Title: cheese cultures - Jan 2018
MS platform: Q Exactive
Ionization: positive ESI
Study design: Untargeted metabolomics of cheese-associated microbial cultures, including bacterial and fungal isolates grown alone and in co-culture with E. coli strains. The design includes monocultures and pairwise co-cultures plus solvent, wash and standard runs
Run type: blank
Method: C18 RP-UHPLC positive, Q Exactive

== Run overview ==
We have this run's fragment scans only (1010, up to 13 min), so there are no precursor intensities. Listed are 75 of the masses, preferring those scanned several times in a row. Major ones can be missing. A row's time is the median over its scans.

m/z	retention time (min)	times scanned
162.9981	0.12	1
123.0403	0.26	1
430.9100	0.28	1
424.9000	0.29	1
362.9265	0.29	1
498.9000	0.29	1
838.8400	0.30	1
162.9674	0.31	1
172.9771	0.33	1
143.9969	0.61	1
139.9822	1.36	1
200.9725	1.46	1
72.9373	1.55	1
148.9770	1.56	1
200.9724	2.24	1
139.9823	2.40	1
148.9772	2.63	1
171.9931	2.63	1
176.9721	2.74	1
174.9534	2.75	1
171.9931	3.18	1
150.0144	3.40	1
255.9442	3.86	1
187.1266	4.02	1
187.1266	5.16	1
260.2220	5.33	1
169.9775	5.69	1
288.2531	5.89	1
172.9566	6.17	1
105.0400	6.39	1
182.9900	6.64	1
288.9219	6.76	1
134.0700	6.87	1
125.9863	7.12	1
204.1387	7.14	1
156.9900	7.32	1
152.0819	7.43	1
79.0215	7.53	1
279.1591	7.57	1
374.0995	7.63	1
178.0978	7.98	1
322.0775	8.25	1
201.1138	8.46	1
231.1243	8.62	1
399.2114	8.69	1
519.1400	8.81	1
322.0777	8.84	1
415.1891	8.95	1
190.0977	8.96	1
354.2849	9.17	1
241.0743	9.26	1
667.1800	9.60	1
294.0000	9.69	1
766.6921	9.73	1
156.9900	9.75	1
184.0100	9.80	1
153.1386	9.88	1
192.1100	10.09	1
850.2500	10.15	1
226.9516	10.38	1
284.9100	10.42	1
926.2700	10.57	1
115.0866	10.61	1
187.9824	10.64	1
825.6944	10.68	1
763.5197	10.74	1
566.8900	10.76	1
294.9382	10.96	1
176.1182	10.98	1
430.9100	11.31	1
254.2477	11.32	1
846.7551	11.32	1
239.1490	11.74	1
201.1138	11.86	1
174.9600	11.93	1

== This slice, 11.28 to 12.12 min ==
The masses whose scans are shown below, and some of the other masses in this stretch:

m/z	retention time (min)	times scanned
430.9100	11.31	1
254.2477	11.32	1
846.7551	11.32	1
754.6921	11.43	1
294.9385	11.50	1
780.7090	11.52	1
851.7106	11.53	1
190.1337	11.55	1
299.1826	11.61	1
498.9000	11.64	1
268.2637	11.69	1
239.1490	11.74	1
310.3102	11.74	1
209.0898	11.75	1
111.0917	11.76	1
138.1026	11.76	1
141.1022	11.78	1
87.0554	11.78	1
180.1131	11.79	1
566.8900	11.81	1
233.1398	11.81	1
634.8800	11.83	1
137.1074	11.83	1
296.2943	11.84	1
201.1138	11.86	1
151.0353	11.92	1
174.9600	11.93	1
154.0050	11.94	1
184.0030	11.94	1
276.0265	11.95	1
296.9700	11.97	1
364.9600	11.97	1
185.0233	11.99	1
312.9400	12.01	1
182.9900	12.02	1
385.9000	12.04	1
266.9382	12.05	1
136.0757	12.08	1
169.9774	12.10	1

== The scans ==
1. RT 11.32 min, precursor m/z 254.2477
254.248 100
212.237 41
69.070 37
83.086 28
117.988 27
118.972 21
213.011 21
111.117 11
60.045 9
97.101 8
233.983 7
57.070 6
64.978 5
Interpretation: The ion is C16H32NO+. (p = 0.98).
Ranked candidates: N-(3-hydroxytetradecan-2-yl)acetamide, CCCCCCCCCCCC(O)C(C)NC(C)=O as [M+H-H2O]+ 24%; N-[(Z)-tetradec-9-enyl]acetamide, CCCCC=CCCCCCCCCNC(C)=O as [M+H]+ 15%; not listed 61%
Peak assignments: m/z 57.070 C4H9+; m/z 60.045 C2H6NO+; m/z 69.070 C5H9+; m/z 83.086 C6H11+; m/z 97.101 C7H13+; m/z 111.117 C8H15+; m/z 212.237 C14H30N+ loss of C2H2O; m/z 254.248 precursor

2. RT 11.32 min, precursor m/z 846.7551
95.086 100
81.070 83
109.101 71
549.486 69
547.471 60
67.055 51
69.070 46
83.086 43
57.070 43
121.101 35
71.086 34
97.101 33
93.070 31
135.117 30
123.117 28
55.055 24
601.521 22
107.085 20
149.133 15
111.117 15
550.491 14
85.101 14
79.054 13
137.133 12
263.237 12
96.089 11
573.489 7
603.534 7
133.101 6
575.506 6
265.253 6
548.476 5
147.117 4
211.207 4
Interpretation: Level 3: TG 50:3 | C53H96O6 | [M+NH4]+. Only the total of carbons and double bonds is known.
Peak assignments: m/z 55.055 C4H7+; m/z 57.070 C4H9+; m/z 67.055 C5H7+; m/z 69.070 C5H9+; m/z 71.086 C5H11+; m/z 79.054 C6H7+; m/z 81.070 C6H9+; m/z 83.086 C6H11+; m/z 85.101 C6H13+; m/z 93.070 C7H9+; m/z 95.086 C7H11+; m/z 97.101 C7H13+; m/z 107.085 C8H11+; m/z 109.101 C8H13+; m/z 111.117 C8H15+; m/z 121.101 C9H13+; m/z 123.117 C9H15+; m/z 133.101 C10H13+; m/z 135.117 C10H15+; m/z 137.133 C10H17+; m/z 147.117 C11H15+; m/z 149.133 C11H17+; m/z 211.207 C14H27O+; m/z 263.237 C18H31O+; m/z 265.253 C18H33O+; m/z 547.471 C35H63O4+; m/z 549.486 C35H65O4+; m/z 573.489 C37H65O4+; m/z 575.506 C37H67O4+; m/z 601.521 C39H69O4+; m/z 603.534 C39H71O4+

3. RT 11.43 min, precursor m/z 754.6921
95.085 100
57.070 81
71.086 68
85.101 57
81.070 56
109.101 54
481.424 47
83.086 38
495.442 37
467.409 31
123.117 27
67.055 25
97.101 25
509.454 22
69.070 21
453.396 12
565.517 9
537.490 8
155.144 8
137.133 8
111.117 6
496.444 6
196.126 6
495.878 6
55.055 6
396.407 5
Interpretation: triacylglycerol; TG 43:0; C46H88O6; [M+NH4]+. Only the total of carbons and double bonds is known.
Peak assignments: m/z 55.055 C4H7+; m/z 57.070 C4H9+; m/z 67.055 C5H7+; m/z 69.070 C5H9+; m/z 71.086 C5H11+; m/z 81.070 C6H9+; m/z 83.086 C6H11+; m/z 85.101 C6H13+; m/z 95.085 C7H11+; m/z 97.101 C7H13+; m/z 109.101 C8H13+; m/z 111.117 C8H15+; m/z 123.117 C9H15+; m/z 137.133 C10H17+; m/z 155.144 C10H19O+; m/z 453.396 C28H53O4+; m/z 467.409 C29H55O4+; m/z 481.424 C30H57O4+; m/z 495.442 C31H59O4+; m/z 509.454 C32H61O4+; m/z 537.490 C34H65O4+; m/z 565.517 C36H69O4+

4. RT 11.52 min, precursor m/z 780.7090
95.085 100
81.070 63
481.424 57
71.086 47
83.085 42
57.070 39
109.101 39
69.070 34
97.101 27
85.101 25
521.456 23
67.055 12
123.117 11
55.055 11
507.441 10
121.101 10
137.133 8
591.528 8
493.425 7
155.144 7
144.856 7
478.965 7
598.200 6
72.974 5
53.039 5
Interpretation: Ion C48H94NO6+, likely [M+NH4]+ of C48H90O6; structure open. (p = 0.96). Likely class: Glycerolipids.
Peak assignments: m/z 53.039 C4H5+; m/z 55.055 C4H7+; m/z 57.070 C4H9+; m/z 67.055 C5H7+; m/z 69.070 C5H9+; m/z 71.086 C5H11+; m/z 81.070 C6H9+; m/z 83.085 C6H11+; m/z 85.101 C6H13+; m/z 95.085 C7H11+; m/z 97.101 C7H13+; m/z 109.101 C8H13+; m/z 121.101 C9H13+; m/z 123.117 C9H15+; m/z 137.133 C10H17+; m/z 155.144 C10H19O+; m/z 481.424 C30H57O4+; m/z 493.425 C31H57O4+; m/z 507.441 C32H59O4+; m/z 521.456 C33H61O4+

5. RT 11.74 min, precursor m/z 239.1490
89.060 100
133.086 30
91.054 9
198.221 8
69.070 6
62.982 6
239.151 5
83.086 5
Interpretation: Best structure, with high confidence: pentaethylene glycol, OCCOCCOCCOCCOCCO (C10H22O6, [M+H]+). (p = 0.96). Likely class: Organooxygen compounds.
Ranked candidates for C10H22O6 [M+H]+: pentaethylene glycol, OCCOCCOCCOCCOCCO 96%; not listed 4%
Peak assignments: m/z 69.070 C5H9+; m/z 83.086 C6H11+; m/z 89.060 C4H9O2+ (*CCOCCO); m/z 91.054 C7H7+; m/z 133.086 C6H13O3+ (*CCOCCOCCO); m/z 239.151 precursor

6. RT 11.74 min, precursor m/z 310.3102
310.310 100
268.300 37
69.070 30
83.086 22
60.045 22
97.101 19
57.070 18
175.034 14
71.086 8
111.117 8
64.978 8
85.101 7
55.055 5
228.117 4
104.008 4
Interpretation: The ion is C20H40NO+. (p = 1.00).
Peak assignments: m/z 55.055 C4H7+; m/z 57.070 C4H9+; m/z 60.045 C2H6NO+; m/z 69.070 C5H9+; m/z 71.086 C5H11+; m/z 83.086 C6H11+; m/z 85.101 C6H13+; m/z 97.101 C7H13+; m/z 111.117 C8H15+; m/z 268.300 C18H38N+ loss of C2H2O; m/z 310.310 precursor

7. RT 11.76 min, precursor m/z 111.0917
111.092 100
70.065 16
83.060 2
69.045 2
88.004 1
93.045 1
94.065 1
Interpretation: The ion is C6H11N2+. (p = 1.00).
Peak assignments: m/z 69.045 C3H5N2+ loss of C3H6; m/z 70.065 C4H8N+ loss of C2H3N; m/z 83.060 C4H7N2+ loss of C2H4; m/z 94.065 C6H8N+ loss of NH3; m/z 111.092 precursor

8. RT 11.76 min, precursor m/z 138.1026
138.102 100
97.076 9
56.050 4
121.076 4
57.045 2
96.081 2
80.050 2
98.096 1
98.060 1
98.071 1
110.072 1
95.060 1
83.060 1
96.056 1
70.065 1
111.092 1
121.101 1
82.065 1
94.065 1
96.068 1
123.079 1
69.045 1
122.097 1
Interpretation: The ion is C7H12N3+. (p = 1.00).
Peak assignments: m/z 56.050 C3H6N+ loss of C4H6N2; m/z 57.045 C2H5N2+ loss of C5H7N; m/z 69.045 C3H5N2+ loss of C4H7N; m/z 70.065 C4H8N+ loss of C3H4N2; m/z 80.050 C5H6N+ loss of C2H6N2; m/z 82.065 C5H8N+ loss of C2H4N2; m/z 83.060 C4H7N2+ loss of C3H5N; m/z 94.065 C6H8N+ loss of CH4N2; m/z 95.060 C5H7N2+ loss of C2H5N; m/z 96.056 C4H6N3+ loss of C3H6; m/z 96.081 C6H10N+ loss of CH2N2; m/z 97.076 C5H9N2+ loss of C2H3N; m/z 98.071 C4H8N3+ loss of C3H4; m/z 98.096 C6H12N+ loss of CN2; m/z 110.072 C5H8N3+ loss of C2H4; m/z 111.092 C6H11N2+ loss of HCN; m/z 121.076 C7H9N2+ loss of NH3; m/z 138.102 precursor

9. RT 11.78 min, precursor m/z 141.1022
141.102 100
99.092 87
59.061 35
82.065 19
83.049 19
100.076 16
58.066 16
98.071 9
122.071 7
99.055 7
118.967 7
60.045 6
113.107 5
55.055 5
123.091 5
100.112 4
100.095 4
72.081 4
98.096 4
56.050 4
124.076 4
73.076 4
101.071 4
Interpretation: The ion is C7H13N2O+. (p = 1.00).
Peak assignments: m/z 55.055 C4H7+ loss of C3H6N2O; m/z 56.050 C3H6N+ loss of C4H7NO; m/z 58.066 C3H8N+ loss of C4H5NO; m/z 59.061 C2H7N2+ loss of C5H6O; m/z 60.045 C2H6NO+ loss of C5H7N; m/z 72.081 C4H10N+ loss of C3H3NO; m/z 73.076 C3H9N2+ loss of C4H4O; m/z 82.065 C5H8N+ loss of C2H5NO; m/z 83.049 C5H7O+ loss of C2H6N2; m/z 98.096 C6H12N+ loss of HNCO; m/z 99.055 C4H7N2O+ loss of C3H6; m/z 99.092 C5H11N2+ loss of C2H2O; m/z 100.076 C5H10NO+ loss of C2H3N; m/z 101.071 C4H9N2O+ loss of C3H4; m/z 113.107 C6H13N2+ loss of CO; m/z 123.091 C7H11N2+ loss of H2O; m/z 124.076 C7H10NO+ loss of NH3; m/z 141.102 precursor

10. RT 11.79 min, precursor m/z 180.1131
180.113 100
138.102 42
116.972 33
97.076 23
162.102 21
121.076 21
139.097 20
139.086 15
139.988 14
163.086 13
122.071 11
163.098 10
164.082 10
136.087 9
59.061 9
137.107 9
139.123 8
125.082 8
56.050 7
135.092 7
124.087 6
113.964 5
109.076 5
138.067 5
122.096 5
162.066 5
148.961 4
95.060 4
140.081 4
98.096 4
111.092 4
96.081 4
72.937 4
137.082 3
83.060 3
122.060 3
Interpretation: The ion is C9H14N3O+. (p = 0.99).
Peak assignments: m/z 56.050 C3H6N+; m/z 59.061 C2H7N2+; m/z 83.060 C4H7N2+ loss of C5H7NO; m/z 95.060 C5H7N2+ loss of C4H7NO; m/z 96.081 C6H10N+ loss of C3H4N2O; m/z 97.076 C5H9N2+ loss of C4H5NO; m/z 98.096 C6H12N+ loss of C3H2N2O; m/z 109.076 C6H9N2+ loss of C3H5NO; m/z 111.092 C6H11N2+ loss of C3H3NO; m/z 121.076 C7H9N2+ loss of C2H5NO; m/z 122.060 C7H8NO+ loss of C2H6N2; m/z 122.071 C6H8N3+ loss of C3H6O; m/z 122.096 C8H12N+ loss of CH2N2O; m/z 124.087 C6H10N3+ loss of C3H4O; m/z 135.092 C8H11N2+ loss of CH3NO; m/z 136.087 C7H10N3+ loss of C2H4O; m/z 137.107 C8H13N2+ loss of HNCO; m/z 138.067 C6H8N3O+ loss of C3H6; m/z 138.102 C7H12N3+ loss of C2H2O; m/z 139.086 C7H11N2O+ loss of C2H3N; m/z 140.081 C6H10N3O+ loss of C3H4; m/z 162.102 C9H12N3+ loss of H2O; m/z 163.086 C9H11N2O+ loss of NH3; m/z 164.082 C8H10N3O+ loss of CH4; m/z 180.113 precursor

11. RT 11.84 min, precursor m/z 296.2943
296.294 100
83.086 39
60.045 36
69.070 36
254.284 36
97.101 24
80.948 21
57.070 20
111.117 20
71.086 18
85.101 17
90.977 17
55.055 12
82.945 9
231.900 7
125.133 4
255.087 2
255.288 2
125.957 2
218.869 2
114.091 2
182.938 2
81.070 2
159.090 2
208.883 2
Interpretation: The ion is C19H38NO+. (p = 1.00).
Peak assignments: m/z 55.055 C4H7+; m/z 57.070 C4H9+; m/z 60.045 C2H6NO+; m/z 69.070 C5H9+; m/z 71.086 C5H11+; m/z 81.070 C6H9+; m/z 83.086 C6H11+; m/z 85.101 C6H13+; m/z 97.101 C7H13+; m/z 111.117 C8H15+; m/z 114.091 C6H12NO+; m/z 125.133 C9H17+; m/z 254.284 C17H36N+ loss of C2H2O; m/z 296.294 precursor

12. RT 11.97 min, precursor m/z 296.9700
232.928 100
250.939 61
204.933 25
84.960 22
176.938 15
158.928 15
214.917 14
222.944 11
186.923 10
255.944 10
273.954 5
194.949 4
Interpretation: Likely inorganic or metal-containing ion. (p = 0.80)

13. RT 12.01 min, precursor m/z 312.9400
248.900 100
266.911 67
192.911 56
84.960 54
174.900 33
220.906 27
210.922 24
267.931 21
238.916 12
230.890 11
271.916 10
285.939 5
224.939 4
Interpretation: Likely inorganic or metal-containing ion. (p = 0.80)

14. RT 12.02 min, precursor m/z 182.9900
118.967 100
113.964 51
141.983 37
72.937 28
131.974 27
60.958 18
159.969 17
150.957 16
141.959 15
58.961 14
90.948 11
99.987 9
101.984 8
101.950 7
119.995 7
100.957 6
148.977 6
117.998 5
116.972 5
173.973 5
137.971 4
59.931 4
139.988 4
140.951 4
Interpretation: Likely inorganic or metal-containing ion. (p = 0.80)

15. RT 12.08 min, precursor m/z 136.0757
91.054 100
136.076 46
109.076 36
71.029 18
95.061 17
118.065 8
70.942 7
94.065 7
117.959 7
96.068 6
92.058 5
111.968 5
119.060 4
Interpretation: The ion is C8H10NO+. (p = 1.00).
Peak assignments: m/z 91.054 C7H7+ loss of CH3NO; m/z 94.065 C6H8N+ loss of C2H2O; m/z 118.065 C8H8N+ loss of H2O; m/z 136.076 precursor

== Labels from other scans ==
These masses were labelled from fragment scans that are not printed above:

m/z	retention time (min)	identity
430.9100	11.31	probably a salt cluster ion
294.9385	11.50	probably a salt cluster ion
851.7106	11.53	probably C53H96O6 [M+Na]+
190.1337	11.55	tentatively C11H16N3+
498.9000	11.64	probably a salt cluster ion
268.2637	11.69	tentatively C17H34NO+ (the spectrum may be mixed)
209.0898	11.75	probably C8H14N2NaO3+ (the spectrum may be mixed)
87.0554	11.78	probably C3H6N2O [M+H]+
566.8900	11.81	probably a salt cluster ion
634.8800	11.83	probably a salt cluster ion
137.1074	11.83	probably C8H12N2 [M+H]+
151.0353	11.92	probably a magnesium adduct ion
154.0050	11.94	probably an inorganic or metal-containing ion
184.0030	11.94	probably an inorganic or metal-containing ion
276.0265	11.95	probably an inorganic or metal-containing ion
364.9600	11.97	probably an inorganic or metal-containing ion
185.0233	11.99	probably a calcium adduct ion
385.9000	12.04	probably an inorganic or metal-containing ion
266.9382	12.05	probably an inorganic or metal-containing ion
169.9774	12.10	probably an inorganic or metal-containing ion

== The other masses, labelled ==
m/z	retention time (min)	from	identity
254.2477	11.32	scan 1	C16H32NO+
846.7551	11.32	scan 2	TG 50:3, C53H96O6 [M+NH4]+
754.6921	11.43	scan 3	TG 43:0, C46H88O6 [M+NH4]+
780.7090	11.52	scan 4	probably C48H90O6 [M+NH4]+
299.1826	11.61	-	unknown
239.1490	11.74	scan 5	pentaethylene glycol, C10H22O6 [M+H]+, usually a lab contaminant
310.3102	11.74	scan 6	C20H40NO+
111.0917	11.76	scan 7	C6H11N2+
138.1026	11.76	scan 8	C7H12N3+
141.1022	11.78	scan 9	C7H13N2O+
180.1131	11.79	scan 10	C9H14N3O+
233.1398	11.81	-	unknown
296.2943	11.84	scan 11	C19H38NO+
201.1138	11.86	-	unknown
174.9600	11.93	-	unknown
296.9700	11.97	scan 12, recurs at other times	probably an inorganic or metal-containing ion (perhaps background, or a peak's tail)
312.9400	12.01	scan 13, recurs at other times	probably an inorganic or metal-containing ion (perhaps background, or a peak's tail)
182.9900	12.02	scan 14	probably an inorganic or metal-containing ion
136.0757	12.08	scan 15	C8H10NO+